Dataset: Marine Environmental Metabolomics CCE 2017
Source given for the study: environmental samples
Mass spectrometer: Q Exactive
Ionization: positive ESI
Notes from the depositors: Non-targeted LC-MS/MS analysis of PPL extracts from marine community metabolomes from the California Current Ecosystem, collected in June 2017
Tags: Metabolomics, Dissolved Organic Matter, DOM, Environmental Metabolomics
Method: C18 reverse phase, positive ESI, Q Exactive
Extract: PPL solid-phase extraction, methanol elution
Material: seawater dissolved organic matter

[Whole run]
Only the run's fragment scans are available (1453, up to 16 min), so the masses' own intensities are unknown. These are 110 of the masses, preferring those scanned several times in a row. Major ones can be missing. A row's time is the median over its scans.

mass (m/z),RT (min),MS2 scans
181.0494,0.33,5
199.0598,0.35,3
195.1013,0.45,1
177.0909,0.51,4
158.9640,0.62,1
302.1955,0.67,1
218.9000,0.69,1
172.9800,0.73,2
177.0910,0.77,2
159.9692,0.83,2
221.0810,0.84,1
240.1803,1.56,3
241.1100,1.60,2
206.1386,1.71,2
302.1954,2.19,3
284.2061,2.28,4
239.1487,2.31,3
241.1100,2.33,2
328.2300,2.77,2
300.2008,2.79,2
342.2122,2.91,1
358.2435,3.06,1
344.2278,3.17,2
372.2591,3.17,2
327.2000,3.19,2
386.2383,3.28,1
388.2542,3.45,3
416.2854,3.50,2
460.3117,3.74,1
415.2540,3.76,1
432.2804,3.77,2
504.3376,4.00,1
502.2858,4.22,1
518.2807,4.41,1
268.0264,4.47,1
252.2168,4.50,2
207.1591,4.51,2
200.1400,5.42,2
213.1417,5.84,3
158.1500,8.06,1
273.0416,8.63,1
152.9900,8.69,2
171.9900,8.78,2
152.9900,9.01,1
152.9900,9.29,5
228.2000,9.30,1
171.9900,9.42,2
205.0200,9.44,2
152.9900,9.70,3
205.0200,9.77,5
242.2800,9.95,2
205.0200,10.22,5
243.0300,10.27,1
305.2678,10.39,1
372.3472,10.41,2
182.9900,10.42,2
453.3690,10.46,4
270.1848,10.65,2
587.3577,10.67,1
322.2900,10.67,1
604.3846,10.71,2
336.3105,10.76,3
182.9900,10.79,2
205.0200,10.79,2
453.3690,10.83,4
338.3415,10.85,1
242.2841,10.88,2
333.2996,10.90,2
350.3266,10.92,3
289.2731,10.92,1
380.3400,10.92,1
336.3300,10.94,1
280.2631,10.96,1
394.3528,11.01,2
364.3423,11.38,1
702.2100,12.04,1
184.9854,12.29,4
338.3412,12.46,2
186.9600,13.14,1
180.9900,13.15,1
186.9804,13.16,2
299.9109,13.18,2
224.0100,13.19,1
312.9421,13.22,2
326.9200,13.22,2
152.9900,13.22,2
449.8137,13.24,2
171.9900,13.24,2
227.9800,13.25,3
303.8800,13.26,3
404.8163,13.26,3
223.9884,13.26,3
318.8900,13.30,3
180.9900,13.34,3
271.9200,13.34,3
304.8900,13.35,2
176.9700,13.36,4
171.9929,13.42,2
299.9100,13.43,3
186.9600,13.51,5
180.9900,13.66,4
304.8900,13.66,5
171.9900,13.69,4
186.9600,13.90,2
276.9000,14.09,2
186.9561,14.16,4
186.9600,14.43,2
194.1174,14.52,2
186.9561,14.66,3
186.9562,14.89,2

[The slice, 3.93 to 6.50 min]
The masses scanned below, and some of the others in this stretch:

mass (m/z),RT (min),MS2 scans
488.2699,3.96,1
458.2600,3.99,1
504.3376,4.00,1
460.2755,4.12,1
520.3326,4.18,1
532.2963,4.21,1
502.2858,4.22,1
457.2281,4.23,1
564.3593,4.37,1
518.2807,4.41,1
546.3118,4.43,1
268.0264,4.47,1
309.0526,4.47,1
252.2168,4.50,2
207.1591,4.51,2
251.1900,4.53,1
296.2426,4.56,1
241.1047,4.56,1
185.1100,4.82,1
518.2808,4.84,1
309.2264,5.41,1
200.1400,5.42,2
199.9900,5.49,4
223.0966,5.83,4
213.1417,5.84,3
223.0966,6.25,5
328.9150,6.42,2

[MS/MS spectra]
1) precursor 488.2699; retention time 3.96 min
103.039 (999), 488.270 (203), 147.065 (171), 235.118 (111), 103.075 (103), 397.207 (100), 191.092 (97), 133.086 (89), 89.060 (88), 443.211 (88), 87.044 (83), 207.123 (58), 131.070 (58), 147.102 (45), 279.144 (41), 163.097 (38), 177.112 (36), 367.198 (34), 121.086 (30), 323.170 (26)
C20H42NO12+; most likely C20H38O12 as [M+NH4]+. No structure assigned. (p = 0.90). Class: Carboxylic acids and derivatives.
Peak assignments: 87.044 = C4H7O2+; 89.060 = C4H9O2+; 103.039 = C4H7O3+; 103.075 = C5H11O2+; 131.070 = C6H11O3+; 133.086 = C6H13O3+; 147.065 = C6H11O4+; 147.102 = C7H15O3+; 191.092 = C8H15O5+; 207.123 = C9H19O5+; 235.118 = C10H19O6+; 279.144 = C12H23O7+; 397.207 = C17H33O10+ loss of C3H9NO2; 443.211 = C18H35O12+ loss of C2H7N; 488.270 = C20H42NO12+ precursor
Candidates for C20H38O12 [M+NH4]+, with the chance of each: CCOC(=O)COCCOCCOCCOCCOCCOCCOCCOCC(=O)O (in silico): 15%; COC(=O)CCOCCOCCOCCOCCOCCOCCOCCOCC(=O)O: 13%; COC(=O)COCCOCCOCCOCCOCCOCCOCCOCC(=O)OC: 4%; CC(=O)OCCOCCOCCOCCOCCOCCOCCOCCOCC(=O)O: 3%; other: 65%

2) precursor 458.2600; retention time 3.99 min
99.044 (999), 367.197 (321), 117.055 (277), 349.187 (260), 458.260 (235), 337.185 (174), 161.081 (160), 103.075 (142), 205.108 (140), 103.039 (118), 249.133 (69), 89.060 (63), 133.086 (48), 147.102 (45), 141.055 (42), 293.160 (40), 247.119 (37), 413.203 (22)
Tentative composition C19H40NO11+. (p = 0.58).
Peak assignments: 89.060 = C4H9O2+; 99.044 = C5H7O2+; 103.039 = C4H7O3+; 103.075 = C5H11O2+; 117.055 = C5H9O3+; 133.086 = C6H13O3+; 141.055 = C7H9O3+; 147.102 = C7H15O3+; 161.081 = C7H13O4+; 205.108 = C9H17O5+; 249.133 = C11H21O6+; 293.160 = C13H25O7+ loss of C6H15NO4; 337.185 = C15H29O8+ loss of C4H11NO3; 349.187 = C16H29O8+; 367.197 = C16H31O9+ loss of C3H9NO2; 458.260 = C19H40NO11+ precursor

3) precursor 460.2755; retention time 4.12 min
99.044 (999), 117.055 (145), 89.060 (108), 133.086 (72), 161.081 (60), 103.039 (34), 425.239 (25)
C19H42NO11+; most likely C19H38O11 as [M+NH4]+. No structure assigned. (p = 0.89).
Peak assignments: 89.060 = C4H9O2+; 99.044 = C5H7O2+; 117.055 = C5H9O3+; 133.086 = C6H13O3+; 161.081 = C7H13O4+

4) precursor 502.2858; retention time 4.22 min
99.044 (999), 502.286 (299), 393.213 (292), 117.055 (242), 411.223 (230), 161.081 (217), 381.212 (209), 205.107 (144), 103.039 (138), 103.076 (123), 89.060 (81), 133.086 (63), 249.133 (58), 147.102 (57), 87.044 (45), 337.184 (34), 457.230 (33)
Tentative composition C21H44NO12+. (p = 0.57).
Peak assignments: 87.044 = C4H7O2+; 89.060 = C4H9O2+; 99.044 = C5H7O2+; 103.039 = C4H7O3+; 103.076 = C5H11O2+; 117.055 = C5H9O3+; 133.086 = C6H13O3+; 147.102 = C7H15O3+; 161.081 = C7H13O4+; 205.107 = C9H17O5+; 249.133 = C11H21O6+; 381.212 = C17H33O9+ loss of C4H11NO3; 393.213 = C18H33O9+; 411.223 = C18H35O10+ loss of C3H9NO2; 502.286 = C21H44NO12+ precursor

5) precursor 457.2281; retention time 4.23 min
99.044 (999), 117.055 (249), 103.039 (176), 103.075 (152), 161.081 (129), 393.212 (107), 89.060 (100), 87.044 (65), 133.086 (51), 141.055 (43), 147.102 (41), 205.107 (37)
C19H37O12+; most likely C19H36O12 as [M+H]+. No structure assigned. (p = 0.86). Class: Carboxylic acids and derivatives.
Peak assignments: 87.044 = C4H7O2+; 89.060 = C4H9O2+; 99.044 = C5H7O2+; 103.039 = C4H7O3+; 103.075 = C5H11O2+; 117.055 = C5H9O3+; 133.086 = C6H13O3+; 141.055 = C7H9O3+; 147.102 = C7H15O3+; 161.081 = C7H13O4+; 393.212 = C18H33O9+ loss of CH2O2 + H2O

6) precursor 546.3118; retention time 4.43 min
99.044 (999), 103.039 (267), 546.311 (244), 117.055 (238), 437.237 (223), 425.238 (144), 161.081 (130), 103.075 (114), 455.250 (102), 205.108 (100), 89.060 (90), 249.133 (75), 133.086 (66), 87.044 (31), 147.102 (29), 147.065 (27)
Tentative composition C23H48NO13+. This spectrum alone may not be enough to confirm it. (p = 0.64).
Peak assignments: 89.060 = C4H9O2+; 99.044 = C5H7O2+; 103.039 = C4H7O3+; 103.075 = C5H11O2+; 117.055 = C5H9O3+; 133.086 = C6H13O3+; 161.081 = C7H13O4+; 205.108 = C9H17O5+; 249.133 = C11H21O6+; 425.238 = C19H37O10+ loss of C4H11NO3; 437.237 = C20H37O10+; 455.250 = C20H39O11+ loss of C3H9NO2; 546.311 = C23H48NO13+ precursor
Candidates for C23H44O13 [M+NH4]+, with the chance of each: CCOC(=O)COCCOCCOCCOCCOCCOCCOCCOCCOCC(=O)OC (in silico): 10%; other: 90%

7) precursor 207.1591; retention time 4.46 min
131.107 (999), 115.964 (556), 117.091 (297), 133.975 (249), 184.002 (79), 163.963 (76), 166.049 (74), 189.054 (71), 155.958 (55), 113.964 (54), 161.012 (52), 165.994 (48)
C10H23O4+; most likely C10H22O4 as [M+H]+. No structure assigned. (p = 0.96). Class: Organooxygen compounds.
Peak assignments: 117.091 = C6H13O2+ loss of C4H10O2; 131.107 = C7H15O2+ loss of C3H8O2
Candidates for C10H22O4 [M+H]+, with the chance of each: COCC(C)OCC(C)OCC(C)O: 18%; 3-[3-(3-methoxypropoxy)propoxy]propan-1-ol, COCCCOCCCOCCCO: 3%; other: 79%

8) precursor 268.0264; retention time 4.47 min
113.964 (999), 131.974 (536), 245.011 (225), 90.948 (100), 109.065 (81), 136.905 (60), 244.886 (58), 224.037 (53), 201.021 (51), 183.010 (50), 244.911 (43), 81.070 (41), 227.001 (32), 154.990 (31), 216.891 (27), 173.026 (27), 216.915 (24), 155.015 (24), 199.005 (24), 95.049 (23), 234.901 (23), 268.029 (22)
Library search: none. Tentative formulas, best first: C11H10NO5S+ 0.10.

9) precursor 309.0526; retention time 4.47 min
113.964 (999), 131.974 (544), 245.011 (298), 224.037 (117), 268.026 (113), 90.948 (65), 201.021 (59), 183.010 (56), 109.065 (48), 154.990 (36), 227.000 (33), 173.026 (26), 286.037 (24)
Reads as iron adduct ion (FeC12H17N2O4+). (p = 0.53)

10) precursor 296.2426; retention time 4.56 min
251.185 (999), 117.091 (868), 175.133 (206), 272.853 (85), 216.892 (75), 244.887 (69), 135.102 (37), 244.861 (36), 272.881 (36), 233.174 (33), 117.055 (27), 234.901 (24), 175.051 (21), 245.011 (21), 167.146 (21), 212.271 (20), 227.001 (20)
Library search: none. No confident formula. Losses from the precursor: C2H7N to 251.185.

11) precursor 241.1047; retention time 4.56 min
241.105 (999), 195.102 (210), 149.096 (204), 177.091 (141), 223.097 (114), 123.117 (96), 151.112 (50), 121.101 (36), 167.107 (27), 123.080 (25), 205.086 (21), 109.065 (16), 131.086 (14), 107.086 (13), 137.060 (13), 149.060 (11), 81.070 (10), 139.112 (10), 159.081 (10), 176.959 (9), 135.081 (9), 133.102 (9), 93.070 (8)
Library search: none. No confident formula.

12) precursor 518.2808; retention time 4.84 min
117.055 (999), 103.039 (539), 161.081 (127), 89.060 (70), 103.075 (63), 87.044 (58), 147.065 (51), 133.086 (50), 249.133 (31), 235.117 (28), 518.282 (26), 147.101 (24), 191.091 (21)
Tentatively COC(=O)COCCOCCOCCOCCOCCOCCOCCOCCOCC(=O)O (C21H40O13, [M+NH4]+). (p = 0.67). Class: Carboxylic acids and derivatives.
Peak assignments: 87.044 = C4H7O2+; 89.060 = C4H9O2+; 103.039 = C4H7O3+; 103.075 = C5H11O2+; 117.055 = C5H9O3+; 133.086 = C6H13O3+; 147.065 = C6H11O4+; 161.081 = C7H13O4+; 518.282 = C21H44NO13+ precursor
Candidates for C21H40O13 [M+NH4]+, with the chance of each: COC(=O)COCCOCCOCCOCCOCCOCCOCCOCCOCC(=O)O: 67%; other: 33%

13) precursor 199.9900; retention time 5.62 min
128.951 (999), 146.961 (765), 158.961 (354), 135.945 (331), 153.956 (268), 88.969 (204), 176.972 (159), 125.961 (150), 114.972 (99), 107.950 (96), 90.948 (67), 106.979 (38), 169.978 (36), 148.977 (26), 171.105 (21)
Likely inorganic or metal-containing ion. (p = 0.80)

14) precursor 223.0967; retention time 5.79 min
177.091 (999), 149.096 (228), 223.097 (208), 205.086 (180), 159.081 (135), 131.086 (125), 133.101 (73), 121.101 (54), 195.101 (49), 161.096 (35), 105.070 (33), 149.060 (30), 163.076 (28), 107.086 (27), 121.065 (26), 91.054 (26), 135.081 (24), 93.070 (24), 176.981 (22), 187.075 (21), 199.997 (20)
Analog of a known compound (CC(C(=O)O)=C1CCC2(C)CCC(=O)C(C)C2C1=O); mass difference -42.0470, -C3H6. That gives C12H14O4 ([M+H]+). The scaffold is a hypothesis.
Peak assignments: 91.054 = C7H7+ loss of C5H8O4; 93.070 = C7H9+ loss of C5H6O4; 105.070 = C8H9+ loss of C4H6O4; 107.086 = C8H11+ loss of C4H4O4; 121.065 = C8H9O+ loss of C4H6O3; 121.101 = C9H13+ loss of C3H2O4; 131.086 = C10H11+ loss of C2H4O4; 133.101 = C10H13+ loss of C2H2O4; 135.081 = C9H11O+ loss of C3H4O3; 149.060 = C9H9O2+ loss of C3H6O2; 149.096 = C10H13O+ loss of C2H2O3; 159.081 = C11H11O+ loss of CH2O2 + H2O; 161.096 = C11H13O+ loss of CH2O3; 163.076 = C10H11O2+ loss of C2H4O2; 177.091 = C11H13O2+ loss of CH2O2; 187.075 = C12H11O2+ loss of 2 H2O; 195.101 = C11H15O3+ loss of CO; 205.086 = C12H13O3+ loss of H2O; 223.097 = C12H15O4+ precursor

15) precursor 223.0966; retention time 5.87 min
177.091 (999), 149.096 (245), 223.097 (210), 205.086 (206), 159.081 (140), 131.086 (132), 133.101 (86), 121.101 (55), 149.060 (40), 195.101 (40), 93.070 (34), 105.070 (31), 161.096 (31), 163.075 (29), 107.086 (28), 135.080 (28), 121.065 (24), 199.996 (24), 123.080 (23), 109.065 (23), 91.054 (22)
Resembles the [M+H]+ spectrum of a known compound (CC(C(=O)O)=C1CCC2(C)CCC(=O)C(C)C2C1=O, m/z 265.1434); the precursor differs by -C3H6. So [M+H]+ of C12H14O4. The formula is firmer than the structure.
Peak assignments: 91.054 = C7H7+ loss of C5H8O4; 93.070 = C7H9+ loss of C5H6O4; 105.070 = C8H9+ loss of C4H6O4; 107.086 = C8H11+ loss of C4H4O4; 109.065 = C7H9O+ loss of C5H6O3; 121.065 = C8H9O+ loss of C4H6O3; 121.101 = C9H13+ loss of C3H2O4; 123.080 = C8H11O+ loss of C4H4O3; 131.086 = C10H11+ loss of C2H4O4; 133.101 = C10H13+ loss of C2H2O4; 135.080 = C9H11O+ loss of C3H4O3; 149.060 = C9H9O2+ loss of C3H6O2; 149.096 = C10H13O+ loss of C2H2O3; 159.081 = C11H11O+ loss of CH2O2 + H2O; 161.096 = C11H13O+ loss of CH2O3; 163.075 = C10H11O2+ loss of C2H4O2; 177.091 = C11H13O2+ loss of CH2O2; 195.101 = C11H15O3+ loss of CO; 205.086 = C12H13O3+ loss of H2O; 223.097 = C12H15O4+ precursor

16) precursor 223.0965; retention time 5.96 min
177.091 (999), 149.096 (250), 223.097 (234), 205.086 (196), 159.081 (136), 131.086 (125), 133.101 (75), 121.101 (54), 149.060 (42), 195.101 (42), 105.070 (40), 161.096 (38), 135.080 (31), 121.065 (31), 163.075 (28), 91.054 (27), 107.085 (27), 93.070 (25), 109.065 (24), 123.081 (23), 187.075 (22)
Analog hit: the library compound | CC(C(=O)O)=C1CCC2(C)CCC(=O)C(C)C2C1=O | [M+H]+ | delta -42.0470 | -C3H6. That gives C12H14O4 ([M+H]+). The formula is firmer than the structure.
Peak assignments: 91.054 = C7H7+ loss of C5H8O4; 93.070 = C7H9+ loss of C5H6O4; 105.070 = C8H9+ loss of C4H6O4; 107.085 = C8H11+ loss of C4H4O4; 109.065 = C7H9O+ loss of C5H6O3; 121.065 = C8H9O+ loss of C4H6O3; 121.101 = C9H13+ loss of C3H2O4; 123.081 = C8H11O+ loss of C4H4O3; 131.086 = C10H11+ loss of C2H4O4; 133.101 = C10H13+ loss of C2H2O4; 135.080 = C9H11O+ loss of C3H4O3; 149.060 = C9H9O2+ loss of C3H6O2; 149.096 = C10H13O+ loss of C2H2O3; 159.081 = C11H11O+ loss of CH2O2 + H2O; 161.096 = C11H13O+ loss of CH2O3; 163.075 = C10H11O2+ loss of C2H4O2; 177.091 = C11H13O2+ loss of CH2O2; 187.075 = C12H11O2+ loss of 2 H2O; 195.101 = C11H15O3+ loss of CO; 205.086 = C12H13O3+ loss of H2O; 223.097 = C12H15O4+ precursor

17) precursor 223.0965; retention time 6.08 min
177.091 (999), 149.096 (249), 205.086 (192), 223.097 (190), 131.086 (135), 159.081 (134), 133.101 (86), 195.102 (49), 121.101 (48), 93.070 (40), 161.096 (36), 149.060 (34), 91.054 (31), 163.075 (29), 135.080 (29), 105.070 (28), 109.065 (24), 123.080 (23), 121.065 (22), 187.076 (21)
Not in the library, but it fragments like a known compound (CC(C(=O)O)=C1CCC2(C)CCC(=O)C(C)C2C1=O) offset by -42.0470 = -C3H6. Formula C12H14O4, [M+H]+. The link is tentative.
Peak assignments: 91.054 = C7H7+ loss of C5H8O4; 93.070 = C7H9+ loss of C5H6O4; 105.070 = C8H9+ loss of C4H6O4; 109.065 = C7H9O+ loss of C5H6O3; 121.065 = C8H9O+ loss of C4H6O3; 121.101 = C9H13+ loss of C3H2O4; 123.080 = C8H11O+ loss of C4H4O3; 131.086 = C10H11+ loss of C2H4O4; 133.101 = C10H13+ loss of C2H2O4; 135.080 = C9H11O+ loss of C3H4O3; 149.060 = C9H9O2+ loss of C3H6O2; 149.096 = C10H13O+ loss of C2H2O3; 159.081 = C11H11O+ loss of CH2O2 + H2O; 161.096 = C11H13O+ loss of CH2O3; 163.075 = C10H11O2+ loss of C2H4O2; 177.091 = C11H13O2+ loss of CH2O2; 187.076 = C12H11O2+ loss of 2 H2O; 195.102 = C11H15O3+ loss of CO; 205.086 = C12H13O3+ loss of H2O; 223.097 = C12H15O4+ precursor

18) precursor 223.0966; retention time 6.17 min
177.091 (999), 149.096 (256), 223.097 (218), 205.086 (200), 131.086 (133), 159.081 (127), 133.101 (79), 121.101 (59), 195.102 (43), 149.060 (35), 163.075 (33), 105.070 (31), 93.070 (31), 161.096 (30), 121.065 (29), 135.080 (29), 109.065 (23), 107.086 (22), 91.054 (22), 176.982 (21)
Level 3: related to the [M+H]+ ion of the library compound, CC(C(=O)O)=C1CCC2(C)CCC(=O)C(C)C2C1=O, with -C3H6 (-42.0470 Da). Formula C12H14O4, [M+H]+. Treat the relationship as a lead only.
Peak assignments: 91.054 = C7H7+ loss of C5H8O4; 93.070 = C7H9+ loss of C5H6O4; 105.070 = C8H9+ loss of C4H6O4; 107.086 = C8H11+ loss of C4H4O4; 109.065 = C7H9O+ loss of C5H6O3; 121.065 = C8H9O+ loss of C4H6O3; 121.101 = C9H13+ loss of C3H2O4; 131.086 = C10H11+ loss of C2H4O4; 133.101 = C10H13+ loss of C2H2O4; 135.080 = C9H11O+ loss of C3H4O3; 149.060 = C9H9O2+ loss of C3H6O2; 149.096 = C10H13O+ loss of C2H2O3; 159.081 = C11H11O+ loss of CH2O2 + H2O; 161.096 = C11H13O+ loss of CH2O3; 163.075 = C10H11O2+ loss of C2H4O2; 177.091 = C11H13O2+ loss of CH2O2; 195.102 = C11H15O3+ loss of CO; 205.086 = C12H13O3+ loss of H2O; 223.097 = C12H15O4+ precursor

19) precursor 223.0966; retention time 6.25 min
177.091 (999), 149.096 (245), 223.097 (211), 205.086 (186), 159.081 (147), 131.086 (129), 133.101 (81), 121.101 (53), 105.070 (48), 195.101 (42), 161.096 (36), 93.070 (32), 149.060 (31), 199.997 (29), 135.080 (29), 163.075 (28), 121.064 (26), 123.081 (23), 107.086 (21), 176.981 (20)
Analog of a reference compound (CC(C(=O)O)=C1CCC2(C)CCC(=O)C(C)C2C1=O); mass difference -42.0470, -C3H6. That gives C12H14O4 ([M+H]+). The formula is firmer than the structure.
Peak assignments: 93.070 = C7H9+ loss of C5H6O4; 105.070 = C8H9+ loss of C4H6O4; 107.086 = C8H11+ loss of C4H4O4; 121.064 = C8H9O+ loss of C4H6O3; 121.101 = C9H13+ loss of C3H2O4; 123.081 = C8H11O+ loss of C4H4O3; 131.086 = C10H11+ loss of C2H4O4; 133.101 = C10H13+ loss of C2H2O4; 135.080 = C9H11O+ loss of C3H4O3; 149.060 = C9H9O2+ loss of C3H6O2; 149.096 = C10H13O+ loss of C2H2O3; 159.081 = C11H11O+ loss of CH2O2 + H2O; 161.096 = C11H13O+ loss of CH2O3; 163.075 = C10H11O2+ loss of C2H4O2; 177.091 = C11H13O2+ loss of CH2O2; 195.101 = C11H15O3+ loss of CO; 205.086 = C12H13O3+ loss of H2O; 223.097 = C12H15O4+ precursor

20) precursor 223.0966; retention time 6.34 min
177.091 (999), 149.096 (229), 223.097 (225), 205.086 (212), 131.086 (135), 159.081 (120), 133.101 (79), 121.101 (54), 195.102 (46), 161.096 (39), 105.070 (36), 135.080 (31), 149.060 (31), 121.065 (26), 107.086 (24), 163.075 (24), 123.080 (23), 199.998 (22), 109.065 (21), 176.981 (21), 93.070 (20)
C12H15O4+; most likely C12H14O4 as [M+H]+. No structure assigned. (p = 0.86).
Peak assignments: 121.101 = C9H13+ loss of C3H2O4; 131.086 = C10H11+ loss of C2H4O4; 133.101 = C10H13+ loss of C2H2O4; 149.096 = C10H13O+ loss of C2H2O3; 159.081 = C11H11O+ loss of CH2O2 + H2O; 177.091 = C11H13O2+ loss of CH2O2; 195.102 = C11H15O3+ loss of CO; 205.086 = C12H13O3+ loss of H2O; 223.097 = C12H15O4+ precursor

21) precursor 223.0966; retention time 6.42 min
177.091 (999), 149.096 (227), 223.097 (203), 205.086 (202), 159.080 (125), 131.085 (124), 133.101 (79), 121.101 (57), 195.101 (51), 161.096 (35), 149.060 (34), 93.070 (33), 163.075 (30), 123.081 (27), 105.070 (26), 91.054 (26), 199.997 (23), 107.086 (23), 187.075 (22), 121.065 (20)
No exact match. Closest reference: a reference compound, CC(C(=O)O)=C1CCC2(C)CCC(=O)C(C)C2C1=O ([M+H]+ 265.1434), shifted by -42.0470 (-C3H6). Ion C12H15O4+, neutral C12H14O4. The formula is firmer than the structure.
Peak assignments: 91.054 = C7H7+ loss of C5H8O4; 93.070 = C7H9+ loss of C5H6O4; 105.070 = C8H9+ loss of C4H6O4; 107.086 = C8H11+ loss of C4H4O4; 121.065 = C8H9O+ loss of C4H6O3; 121.101 = C9H13+ loss of C3H2O4; 123.081 = C8H11O+ loss of C4H4O3; 131.085 = C10H11+ loss of C2H4O4; 133.101 = C10H13+ loss of C2H2O4; 149.060 = C9H9O2+ loss of C3H6O2; 149.096 = C10H13O+ loss of C2H2O3; 159.080 = C11H11O+ loss of CH2O2 + H2O; 161.096 = C11H13O+ loss of CH2O3; 163.075 = C10H11O2+ loss of C2H4O2; 177.091 = C11H13O2+ loss of CH2O2; 187.075 = C12H11O2+ loss of 2 H2O; 195.101 = C11H15O3+ loss of CO; 205.086 = C12H13O3+ loss of H2O; 223.097 = C12H15O4+ precursor

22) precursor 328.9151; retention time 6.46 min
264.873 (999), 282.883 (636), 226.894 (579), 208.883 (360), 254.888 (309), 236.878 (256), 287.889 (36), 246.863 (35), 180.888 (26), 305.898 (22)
Likely inorganic or metal-containing ion. (p = 0.80)

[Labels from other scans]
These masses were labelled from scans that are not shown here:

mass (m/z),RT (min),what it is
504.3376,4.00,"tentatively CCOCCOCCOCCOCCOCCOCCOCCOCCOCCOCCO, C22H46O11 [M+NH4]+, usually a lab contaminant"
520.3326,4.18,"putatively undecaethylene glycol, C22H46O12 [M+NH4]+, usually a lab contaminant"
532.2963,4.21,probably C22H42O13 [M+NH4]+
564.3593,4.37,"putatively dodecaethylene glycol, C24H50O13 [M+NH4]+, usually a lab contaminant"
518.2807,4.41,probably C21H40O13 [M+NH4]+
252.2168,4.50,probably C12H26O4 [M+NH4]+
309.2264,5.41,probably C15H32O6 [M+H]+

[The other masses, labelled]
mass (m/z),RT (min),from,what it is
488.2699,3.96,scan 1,probably C20H38O12 [M+NH4]+
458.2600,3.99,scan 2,tentatively C19H40NO11+
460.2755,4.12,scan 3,probably C19H38O11 [M+NH4]+
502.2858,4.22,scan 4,tentatively C21H44NO12+
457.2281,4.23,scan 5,probably C19H36O12 [M+H]+
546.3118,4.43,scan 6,tentatively C23H48NO13+
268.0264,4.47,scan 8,unknown
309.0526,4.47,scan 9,probably an iron adduct ion
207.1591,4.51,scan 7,probably C10H22O4 [M+H]+
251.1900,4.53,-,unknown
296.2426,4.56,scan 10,unknown
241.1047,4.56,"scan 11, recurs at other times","unknown (perhaps background, or a peak's tail)"
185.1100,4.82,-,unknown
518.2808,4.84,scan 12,"tentatively COC(=O)COCCOCCOCCOCCOCCOCCOCCOCCOCC(=O)O, C21H40O13 [M+NH4]+, usually a lab contaminant"
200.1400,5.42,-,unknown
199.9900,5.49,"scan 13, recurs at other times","probably an inorganic or metal-containing ion (perhaps background, or a peak's tail)"
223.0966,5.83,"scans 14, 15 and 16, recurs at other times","probably C12H14O4 [M+H]+ (perhaps background, or a peak's tail)"
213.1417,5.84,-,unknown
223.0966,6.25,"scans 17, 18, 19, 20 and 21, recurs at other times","probably C12H14O4 [M+H]+ (perhaps background, or a peak's tail)"
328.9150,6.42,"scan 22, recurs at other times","probably an inorganic or metal-containing ion (perhaps background, or a peak's tail)"